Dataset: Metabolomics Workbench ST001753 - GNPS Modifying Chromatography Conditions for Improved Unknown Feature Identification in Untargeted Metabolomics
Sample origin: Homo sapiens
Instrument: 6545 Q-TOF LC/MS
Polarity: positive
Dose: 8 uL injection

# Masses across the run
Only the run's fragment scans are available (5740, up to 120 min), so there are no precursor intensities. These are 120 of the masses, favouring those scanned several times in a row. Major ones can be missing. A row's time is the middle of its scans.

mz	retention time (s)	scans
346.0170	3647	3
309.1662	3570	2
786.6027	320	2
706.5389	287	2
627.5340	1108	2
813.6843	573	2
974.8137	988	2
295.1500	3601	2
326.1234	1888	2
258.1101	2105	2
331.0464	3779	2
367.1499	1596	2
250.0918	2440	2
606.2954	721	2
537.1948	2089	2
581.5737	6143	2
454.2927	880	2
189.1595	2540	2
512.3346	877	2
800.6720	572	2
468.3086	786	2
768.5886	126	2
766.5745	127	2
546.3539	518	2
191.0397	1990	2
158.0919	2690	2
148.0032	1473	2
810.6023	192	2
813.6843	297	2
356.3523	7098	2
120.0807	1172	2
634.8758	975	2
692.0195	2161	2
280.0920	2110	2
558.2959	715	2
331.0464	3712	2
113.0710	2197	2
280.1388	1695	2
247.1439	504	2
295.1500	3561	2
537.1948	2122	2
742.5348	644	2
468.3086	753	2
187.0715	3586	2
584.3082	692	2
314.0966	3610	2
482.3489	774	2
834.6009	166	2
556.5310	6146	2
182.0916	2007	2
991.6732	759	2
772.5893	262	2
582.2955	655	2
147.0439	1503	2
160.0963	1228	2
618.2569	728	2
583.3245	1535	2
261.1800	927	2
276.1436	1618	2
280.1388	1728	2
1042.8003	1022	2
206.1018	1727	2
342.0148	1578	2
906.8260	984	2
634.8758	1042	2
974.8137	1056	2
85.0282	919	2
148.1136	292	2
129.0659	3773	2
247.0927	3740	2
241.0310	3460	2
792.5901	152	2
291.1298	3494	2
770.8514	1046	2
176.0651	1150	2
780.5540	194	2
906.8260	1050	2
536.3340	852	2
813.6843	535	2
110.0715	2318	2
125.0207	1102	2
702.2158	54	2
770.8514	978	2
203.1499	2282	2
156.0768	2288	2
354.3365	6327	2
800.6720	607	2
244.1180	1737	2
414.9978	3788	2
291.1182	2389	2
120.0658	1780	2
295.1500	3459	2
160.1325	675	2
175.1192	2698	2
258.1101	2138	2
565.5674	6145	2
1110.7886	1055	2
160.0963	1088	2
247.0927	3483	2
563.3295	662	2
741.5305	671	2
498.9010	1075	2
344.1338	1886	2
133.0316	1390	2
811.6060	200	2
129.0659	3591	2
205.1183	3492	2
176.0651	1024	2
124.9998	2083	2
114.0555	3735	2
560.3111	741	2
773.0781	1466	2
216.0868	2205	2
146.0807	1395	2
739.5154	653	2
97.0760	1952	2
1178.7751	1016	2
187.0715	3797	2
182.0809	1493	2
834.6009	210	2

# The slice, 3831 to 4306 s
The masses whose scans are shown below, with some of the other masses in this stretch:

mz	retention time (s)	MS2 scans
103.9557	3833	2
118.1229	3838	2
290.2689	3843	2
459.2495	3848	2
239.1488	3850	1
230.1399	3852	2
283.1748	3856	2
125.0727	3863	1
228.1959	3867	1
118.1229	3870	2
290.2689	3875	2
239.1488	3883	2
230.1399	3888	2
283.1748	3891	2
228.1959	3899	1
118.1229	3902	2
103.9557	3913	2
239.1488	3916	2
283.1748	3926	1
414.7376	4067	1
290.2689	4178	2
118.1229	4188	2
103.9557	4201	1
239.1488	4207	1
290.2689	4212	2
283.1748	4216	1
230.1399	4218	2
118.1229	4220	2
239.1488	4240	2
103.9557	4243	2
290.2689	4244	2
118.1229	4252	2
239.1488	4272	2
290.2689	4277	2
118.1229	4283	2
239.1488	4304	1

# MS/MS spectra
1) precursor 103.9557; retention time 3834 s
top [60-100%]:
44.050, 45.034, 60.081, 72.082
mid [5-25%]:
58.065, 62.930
No formula scored well. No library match.

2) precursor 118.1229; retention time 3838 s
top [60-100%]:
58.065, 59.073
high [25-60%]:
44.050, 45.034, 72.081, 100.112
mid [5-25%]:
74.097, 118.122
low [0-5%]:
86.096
[M+H]+ of C6H15NO, probably N,N-Diethylethanolamine, CCN(CC)CCO. Class: Organonitrogen compounds.
Structure candidates for C6H15NO [M+H]+, most likely first: N,N-Diethylethanolamine, CCN(CC)CCO (0.80); none of these (0.20)
Assigned peaks: 44.050 C2H6N+ loss of C4H10O; 45.034 C2H5O+ loss of C4H11N; 58.065 C3H8N+ loss of C3H8O; 72.081 C4H10N+ loss of C2H6O; 100.112 C6H14N+ loss of H2O; 118.122 C6H16NO+ precursor

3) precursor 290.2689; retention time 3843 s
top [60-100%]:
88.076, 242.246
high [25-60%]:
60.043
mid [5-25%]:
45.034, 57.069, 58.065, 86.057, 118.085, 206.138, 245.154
Low-mass fragments fit 88.076 C4H10NO+, 58.065 C3H8N+, 57.069 C4H9+. No formula scored well. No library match.

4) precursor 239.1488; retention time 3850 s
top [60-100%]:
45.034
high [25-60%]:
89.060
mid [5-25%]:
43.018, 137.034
[M+H]+ of C10H22O6; best candidate, uncertain: pentaethylene glycol, OCCOCCOCCOCCOCCO.
Structure candidates for C10H22O6 [M+H]+, most likely first: pentaethylene glycol, OCCOCCOCCOCCOCCO (0.51); none of these (0.49)
Assigned peaks: 43.018 C2H3O+; 45.034 C2H5O+ loss of C8H18O5; 89.060 C4H9O2+ loss of C6H14O4

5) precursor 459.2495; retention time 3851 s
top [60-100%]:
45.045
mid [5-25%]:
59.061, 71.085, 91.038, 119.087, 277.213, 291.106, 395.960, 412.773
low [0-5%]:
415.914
Low-mass fragments fit 71.085 C5H11+, 59.061 C2H7N2+. No formula scored well. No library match.

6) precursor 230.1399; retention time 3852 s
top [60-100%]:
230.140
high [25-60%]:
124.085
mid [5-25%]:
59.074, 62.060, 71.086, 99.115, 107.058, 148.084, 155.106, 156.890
The ion is C12H16N5+. A better scan would help confirm this.

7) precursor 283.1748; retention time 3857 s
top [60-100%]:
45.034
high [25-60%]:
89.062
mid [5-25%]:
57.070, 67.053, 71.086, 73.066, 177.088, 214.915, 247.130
[M+H]+ of C12H26O7; best candidate, uncertain: Hexaethylene glycol, OCCOCCOCCOCCOCCOCCO. This spectrum alone may not be enough to confirm it.
Structure candidates for C12H26O7 [M+H]+, most likely first: Hexaethylene glycol, OCCOCCOCCOCCOCCOCCO (0.58); none of these (0.42)
Assigned peaks: 45.034 C2H5O+; 57.070 C4H9+; 67.053 C5H7+; 71.086 C5H11+

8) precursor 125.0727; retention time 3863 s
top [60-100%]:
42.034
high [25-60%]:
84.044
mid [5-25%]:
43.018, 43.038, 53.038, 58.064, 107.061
Mass differences fit H2O to 107.061. Low-mass fragments fit 43.018 C2H3O+, 42.034 C2H4N+. No formula scored well. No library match.

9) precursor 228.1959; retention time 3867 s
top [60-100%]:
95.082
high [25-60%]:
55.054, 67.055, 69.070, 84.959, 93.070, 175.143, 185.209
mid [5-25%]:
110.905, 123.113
The ion is C13H26NO2+. Much of the strong signal is not assigned to this ion.

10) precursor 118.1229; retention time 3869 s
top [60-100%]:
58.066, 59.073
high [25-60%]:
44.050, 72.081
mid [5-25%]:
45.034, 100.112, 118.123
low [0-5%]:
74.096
[M+H]+ of C6H15NO, probably N,N-Diethylethanolamine, CCN(CC)CCO. Class: Organonitrogen compounds.
Structure candidates for C6H15NO [M+H]+, most likely first: N,N-Diethylethanolamine, CCN(CC)CCO (0.80); none of these (0.20)
Assigned peaks: 44.050 C2H6N+ loss of C4H10O; 45.034 C2H5O+ loss of C4H11N; 58.066 C3H8N+ loss of C3H8O; 72.081 C4H10N+ loss of C2H6O; 74.096 C4H12N+ loss of C2H4O; 100.112 C6H14N+ loss of H2O; 118.123 C6H16NO+ precursor

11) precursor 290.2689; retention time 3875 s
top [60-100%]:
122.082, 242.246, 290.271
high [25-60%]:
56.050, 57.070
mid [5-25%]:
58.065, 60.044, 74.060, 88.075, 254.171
Low-mass fragments fit 122.082 C4H12NO3+, 88.075 C4H10NO+, 74.060 C3H8NO+, 60.044 C2H6NO+, 58.065 C3H8N+, 57.070 C4H9+, 56.050 C3H6N+. No formula scored well. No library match.

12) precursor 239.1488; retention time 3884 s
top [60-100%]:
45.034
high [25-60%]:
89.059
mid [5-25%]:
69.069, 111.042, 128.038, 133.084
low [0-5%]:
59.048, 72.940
[M+H]+ of C10H22O6, probably pentaethylene glycol, OCCOCCOCCOCCOCCO. Class: Organooxygen compounds. A better scan would help confirm this.
Structure candidates for C10H22O6 [M+H]+, most likely first: pentaethylene glycol, OCCOCCOCCOCCOCCO (0.72); none of these (0.28)
Assigned peaks: 45.034 C2H5O+ loss of C8H18O5; 89.059 C4H9O2+ (piece *CCOCCO)

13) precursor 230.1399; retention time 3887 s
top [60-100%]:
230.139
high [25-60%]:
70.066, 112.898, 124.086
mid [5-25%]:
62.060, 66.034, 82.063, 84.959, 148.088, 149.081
Tentative composition C12H16N5+. A better scan would help confirm this.

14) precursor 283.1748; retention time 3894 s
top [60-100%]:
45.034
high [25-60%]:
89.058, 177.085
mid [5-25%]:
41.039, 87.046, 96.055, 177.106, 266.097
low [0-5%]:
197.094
The ion is C12H27O7+. A better scan would help confirm this.

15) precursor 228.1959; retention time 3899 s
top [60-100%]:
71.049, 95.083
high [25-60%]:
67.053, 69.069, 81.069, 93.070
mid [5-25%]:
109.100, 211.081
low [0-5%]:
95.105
Tentative composition C13H26NO2+. This spectrum alone may not be enough to confirm it.

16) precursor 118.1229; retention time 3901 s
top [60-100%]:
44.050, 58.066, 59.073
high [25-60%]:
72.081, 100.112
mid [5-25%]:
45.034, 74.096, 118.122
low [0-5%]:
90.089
[M+H]+ of C6H15NO, probably N,N-Diethylethanolamine, CCN(CC)CCO. Class: Organonitrogen compounds.
Structure candidates for C6H15NO [M+H]+, most likely first: N,N-Diethylethanolamine, CCN(CC)CCO (0.80); none of these (0.20)
Assigned peaks: 44.050 C2H6N+ loss of C4H10O; 45.034 C2H5O+ loss of C4H11N; 58.066 C3H8N+ loss of C3H8O; 72.081 C4H10N+ loss of C2H6O; 74.096 C4H12N+ loss of C2H4O; 100.112 C6H14N+ loss of H2O; 118.122 C6H16NO+ precursor

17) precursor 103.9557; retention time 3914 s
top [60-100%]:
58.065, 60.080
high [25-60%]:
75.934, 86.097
No formula scored well. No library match.

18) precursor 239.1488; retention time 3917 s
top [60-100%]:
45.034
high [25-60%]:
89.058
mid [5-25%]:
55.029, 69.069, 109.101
[M+H]+ of C10H22O6; probably pentaethylene glycol, OCCOCCOCCOCCOCCO or a near isomer. Class: Organooxygen compounds.
Structure candidates for C10H22O6 [M+H]+, most likely first: pentaethylene glycol, OCCOCCOCCOCCOCCO (0.32); none of these (0.68)
Assigned peaks: 45.034 C2H5O+ loss of C8H18O5; 69.069 C5H9+; 109.101 C8H13+

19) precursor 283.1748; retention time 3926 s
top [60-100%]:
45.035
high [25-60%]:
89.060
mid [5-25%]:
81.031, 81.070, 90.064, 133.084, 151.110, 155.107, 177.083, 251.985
The ion is C12H27O7+. A better scan would help confirm this.

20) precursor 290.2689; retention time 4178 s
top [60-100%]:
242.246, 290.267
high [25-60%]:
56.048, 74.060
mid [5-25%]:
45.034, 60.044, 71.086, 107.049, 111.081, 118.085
Ion C16H36NO3+, likely [M+H]+ of C16H35NO3; structure open.

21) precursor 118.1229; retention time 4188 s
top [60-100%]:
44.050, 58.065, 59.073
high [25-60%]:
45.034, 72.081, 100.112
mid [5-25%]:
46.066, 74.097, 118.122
[M+H]+ of C6H15NO, probably N,N-Diethylethanolamine, CCN(CC)CCO. Class: Organonitrogen compounds.
Structure candidates for C6H15NO [M+H]+, most likely first: N,N-Diethylethanolamine, CCN(CC)CCO (0.80); none of these (0.20)
Assigned peaks: 44.050 C2H6N+ loss of C4H10O; 45.034 C2H5O+ loss of C4H11N; 46.066 C2H8N+ loss of C4H8O; 58.065 C3H8N+ loss of C3H8O; 72.081 C4H10N+ loss of C2H6O; 74.097 C4H12N+ loss of C2H4O; 100.112 C6H14N+ loss of H2O; 118.122 C6H16NO+ precursor

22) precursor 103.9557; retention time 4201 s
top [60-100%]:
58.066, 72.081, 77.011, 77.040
No formula scored well. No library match.

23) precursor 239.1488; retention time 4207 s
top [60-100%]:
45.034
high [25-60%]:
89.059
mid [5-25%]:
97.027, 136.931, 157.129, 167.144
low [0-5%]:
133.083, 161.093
[M+H]+ of C10H22O6, probably pentaethylene glycol, OCCOCCOCCOCCOCCO. Class: Organooxygen compounds. A better scan would help confirm this.
Structure candidates for C10H22O6 [M+H]+, most likely first: pentaethylene glycol, OCCOCCOCCOCCOCCO (0.76); none of these (0.24)
Assigned peaks: 45.034 C2H5O+ loss of C8H18O5; 89.059 C4H9O2+ (piece *CCOCCO)

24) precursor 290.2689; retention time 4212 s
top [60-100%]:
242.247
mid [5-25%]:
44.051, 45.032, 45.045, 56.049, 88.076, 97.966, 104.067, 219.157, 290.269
Tentative composition C16H36NO3+.
Assigned peaks: 56.049 C3H6N+; 88.076 C4H10NO+; 242.247 C15H32NO+ loss of CH4O2; 290.269 C16H36NO3+ precursor

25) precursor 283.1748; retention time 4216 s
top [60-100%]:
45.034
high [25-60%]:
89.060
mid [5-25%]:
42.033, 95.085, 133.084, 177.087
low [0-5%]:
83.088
[M+H]+ of C12H26O7; best candidate, uncertain: Hexaethylene glycol, OCCOCCOCCOCCOCCOCCO. Class: Organooxygen compounds.
Structure candidates for C12H26O7 [M+H]+, most likely first: Hexaethylene glycol, OCCOCCOCCOCCOCCOCCO (0.68); none of these (0.32)
Assigned peaks: 45.034 C2H5O+; 89.060 C4H9O2+ loss of C8H18O5; 95.085 C7H11+

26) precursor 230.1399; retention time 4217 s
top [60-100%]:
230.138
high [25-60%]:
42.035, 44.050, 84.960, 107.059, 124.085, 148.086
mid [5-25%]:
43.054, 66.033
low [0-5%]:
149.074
Tentative composition C12H16N5+. A better scan would help confirm this.

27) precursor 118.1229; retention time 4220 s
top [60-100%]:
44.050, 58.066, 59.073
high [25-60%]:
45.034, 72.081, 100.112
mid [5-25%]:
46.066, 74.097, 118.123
[M+H]+ of C6H15NO, probably N,N-Diethylethanolamine, CCN(CC)CCO. Class: Organonitrogen compounds.
Structure candidates for C6H15NO [M+H]+, most likely first: N,N-Diethylethanolamine, CCN(CC)CCO (0.80); none of these (0.20)
Assigned peaks: 44.050 C2H6N+ loss of C4H10O; 45.034 C2H5O+ loss of C4H11N; 46.066 C2H8N+ loss of C4H8O; 58.066 C3H8N+ loss of C3H8O; 72.081 C4H10N+ loss of C2H6O; 74.097 C4H12N+ loss of C2H4O; 100.112 C6H14N+ loss of H2O; 118.123 C6H16NO+ precursor

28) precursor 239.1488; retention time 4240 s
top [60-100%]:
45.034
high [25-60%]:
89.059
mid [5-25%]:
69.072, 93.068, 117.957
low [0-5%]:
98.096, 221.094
[M+H]+ of C10H22O6, probably pentaethylene glycol, OCCOCCOCCOCCOCCO. Class: Organooxygen compounds. A better scan would help confirm this.
Structure candidates for C10H22O6 [M+H]+, most likely first: pentaethylene glycol, OCCOCCOCCOCCOCCO (0.76); none of these (0.24)
Assigned peaks: 45.034 C2H5O+ loss of C8H18O5; 89.059 C4H9O2+ (piece *CCOCCO)

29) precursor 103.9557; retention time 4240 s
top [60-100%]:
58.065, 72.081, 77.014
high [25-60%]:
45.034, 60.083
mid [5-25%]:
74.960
No formula scored well. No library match.

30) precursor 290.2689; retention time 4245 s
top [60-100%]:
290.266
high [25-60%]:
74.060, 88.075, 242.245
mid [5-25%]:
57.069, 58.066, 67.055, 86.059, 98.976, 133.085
Low-mass fragments fit 86.059 C4H8NO+, 74.060 C3H8NO+, 67.055 C5H7+, 58.066 C3H8N+, 57.069 C4H9+. No formula scored well. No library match.

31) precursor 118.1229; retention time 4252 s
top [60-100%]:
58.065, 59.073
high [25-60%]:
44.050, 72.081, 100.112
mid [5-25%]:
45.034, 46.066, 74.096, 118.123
[M+H]+ of C6H15NO, probably N,N-Diethylethanolamine, CCN(CC)CCO. Class: Organonitrogen compounds.
Structure candidates for C6H15NO [M+H]+, most likely first: N,N-Diethylethanolamine, CCN(CC)CCO (0.80); none of these (0.20)
Assigned peaks: 44.050 C2H6N+ loss of C4H10O; 45.034 C2H5O+ loss of C4H11N; 46.066 C2H8N+ loss of C4H8O; 58.065 C3H8N+ loss of C3H8O; 72.081 C4H10N+ loss of C2H6O; 74.096 C4H12N+ loss of C2H4O; 100.112 C6H14N+ loss of H2O; 118.123 C6H16NO+ precursor

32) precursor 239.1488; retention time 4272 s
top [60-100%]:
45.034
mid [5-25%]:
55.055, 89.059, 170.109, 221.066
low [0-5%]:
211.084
Ion C10H23O6+, likely [M+H]+ of C10H22O6; structure open. Class: Organooxygen compounds.
Structure candidates for C10H22O6 [M+H]+, most likely first: pentaethylene glycol, OCCOCCOCCOCCOCCO (0.21); none of these (0.79)
Assigned peaks: 45.034 C2H5O+ loss of C8H18O5; 55.055 C4H7+; 89.059 C4H9O2+ loss of C6H14O4

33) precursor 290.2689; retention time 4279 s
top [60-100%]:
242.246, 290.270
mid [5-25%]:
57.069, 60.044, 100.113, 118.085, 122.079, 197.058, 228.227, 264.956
Tentative composition C16H36NO3+.

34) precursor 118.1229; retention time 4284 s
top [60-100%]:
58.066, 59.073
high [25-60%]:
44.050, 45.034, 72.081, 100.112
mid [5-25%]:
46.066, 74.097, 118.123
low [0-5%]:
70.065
[M+H]+ of C6H15NO, probably N,N-Diethylethanolamine, CCN(CC)CCO. Class: Organonitrogen compounds.
Structure candidates for C6H15NO [M+H]+, most likely first: N,N-Diethylethanolamine, CCN(CC)CCO (0.80); none of these (0.20)
Assigned peaks: 44.050 C2H6N+ loss of C4H10O; 45.034 C2H5O+ loss of C4H11N; 46.066 C2H8N+ loss of C4H8O; 58.066 C3H8N+ loss of C3H8O; 72.081 C4H10N+ loss of C2H6O; 74.097 C4H12N+ loss of C2H4O; 100.112 C6H14N+ loss of H2O; 118.123 C6H16NO+ precursor

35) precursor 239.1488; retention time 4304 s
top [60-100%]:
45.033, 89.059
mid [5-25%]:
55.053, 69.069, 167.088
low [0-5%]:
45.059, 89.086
[M+H]+ of C10H22O6; probably pentaethylene glycol, OCCOCCOCCOCCOCCO or a near isomer. Class: Organooxygen compounds.
Structure candidates for C10H22O6 [M+H]+, most likely first: pentaethylene glycol, OCCOCCOCCOCCOCCO (0.40); none of these (0.60)
Assigned peaks: 45.033 C2H5O+ loss of C8H18O5; 55.053 C4H7+; 69.069 C5H9+; 89.059 C4H9O2+ loss of C6H14O4

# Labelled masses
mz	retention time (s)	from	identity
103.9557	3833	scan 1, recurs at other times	no label (perhaps background, or a peak's tail)
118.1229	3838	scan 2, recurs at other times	likely N,N-Diethylethanolamine, C6H15NO [M+H]+, usually a lab contaminant (perhaps background, or a peak's tail)
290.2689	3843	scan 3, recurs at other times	no label (perhaps background, or a peak's tail)
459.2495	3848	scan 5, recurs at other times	no label (perhaps background, or a peak's tail)
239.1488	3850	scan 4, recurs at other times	tentatively pentaethylene glycol, C10H22O6 [M+H]+, usually a lab contaminant (perhaps background, or a peak's tail)
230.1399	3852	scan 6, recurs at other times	probably C12H16N5+ (perhaps background, or a peak's tail)
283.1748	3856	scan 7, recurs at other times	tentatively Hexaethylene glycol, C12H26O7 [M+H]+, usually a lab contaminant (perhaps background, or a peak's tail)
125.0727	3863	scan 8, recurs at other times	no label (perhaps background, or a peak's tail)
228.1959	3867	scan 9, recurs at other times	probably C13H26NO2+ (the spectrum may be mixed) (perhaps background, or a peak's tail)
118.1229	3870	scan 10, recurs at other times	likely N,N-Diethylethanolamine, C6H15NO [M+H]+, usually a lab contaminant (perhaps background, or a peak's tail)
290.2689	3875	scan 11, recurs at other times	no label (perhaps background, or a peak's tail)
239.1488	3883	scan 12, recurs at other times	likely pentaethylene glycol, C10H22O6 [M+H]+, usually a lab contaminant (perhaps background, or a peak's tail)
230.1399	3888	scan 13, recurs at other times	tentatively C12H16N5+ (perhaps background, or a peak's tail)
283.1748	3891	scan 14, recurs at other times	probably C12H27O7+ (perhaps background, or a peak's tail)
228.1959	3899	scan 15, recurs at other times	tentatively C13H26NO2+ (perhaps background, or a peak's tail)
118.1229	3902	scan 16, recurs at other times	likely N,N-Diethylethanolamine, C6H15NO [M+H]+, usually a lab contaminant (perhaps background, or a peak's tail)
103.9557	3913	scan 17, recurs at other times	no label (perhaps background, or a peak's tail)
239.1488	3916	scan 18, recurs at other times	likely pentaethylene glycol or an isomer, C10H22O6 [M+H]+, usually a lab contaminant (perhaps background, or a peak's tail)
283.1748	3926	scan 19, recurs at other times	probably C12H27O7+ (perhaps background, or a peak's tail)
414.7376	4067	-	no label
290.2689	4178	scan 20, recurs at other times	probably C16H35NO3 [M+H]+ (perhaps background, or a peak's tail)
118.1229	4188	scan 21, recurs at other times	likely N,N-Diethylethanolamine, C6H15NO [M+H]+, usually a lab contaminant (perhaps background, or a peak's tail)
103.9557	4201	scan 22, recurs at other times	no label (perhaps background, or a peak's tail)
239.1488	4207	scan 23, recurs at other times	likely pentaethylene glycol, C10H22O6 [M+H]+, usually a lab contaminant (perhaps background, or a peak's tail)
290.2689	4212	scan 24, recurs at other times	tentatively C16H36NO3+ (perhaps background, or a peak's tail)
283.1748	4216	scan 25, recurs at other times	tentatively Hexaethylene glycol, C12H26O7 [M+H]+, usually a lab contaminant (perhaps background, or a peak's tail)
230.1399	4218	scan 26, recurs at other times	tentatively C12H16N5+ (perhaps background, or a peak's tail)
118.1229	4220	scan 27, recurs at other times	likely N,N-Diethylethanolamine, C6H15NO [M+H]+, usually a lab contaminant (perhaps background, or a peak's tail)
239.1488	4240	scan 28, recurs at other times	likely pentaethylene glycol, C10H22O6 [M+H]+, usually a lab contaminant (perhaps background, or a peak's tail)
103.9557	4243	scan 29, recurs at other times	no label (perhaps background, or a peak's tail)
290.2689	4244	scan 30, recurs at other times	no label (perhaps background, or a peak's tail)
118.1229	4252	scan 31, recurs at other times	likely N,N-Diethylethanolamine, C6H15NO [M+H]+, usually a lab contaminant (perhaps background, or a peak's tail)
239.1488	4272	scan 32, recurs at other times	probably C10H22O6 [M+H]+ (perhaps background, or a peak's tail)
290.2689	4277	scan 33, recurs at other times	tentatively C16H36NO3+ (perhaps background, or a peak's tail)
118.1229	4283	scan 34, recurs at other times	likely N,N-Diethylethanolamine, C6H15NO [M+H]+, usually a lab contaminant (perhaps background, or a peak's tail)
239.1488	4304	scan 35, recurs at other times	likely pentaethylene glycol or an isomer, C10H22O6 [M+H]+, usually a lab contaminant (perhaps background, or a peak's tail)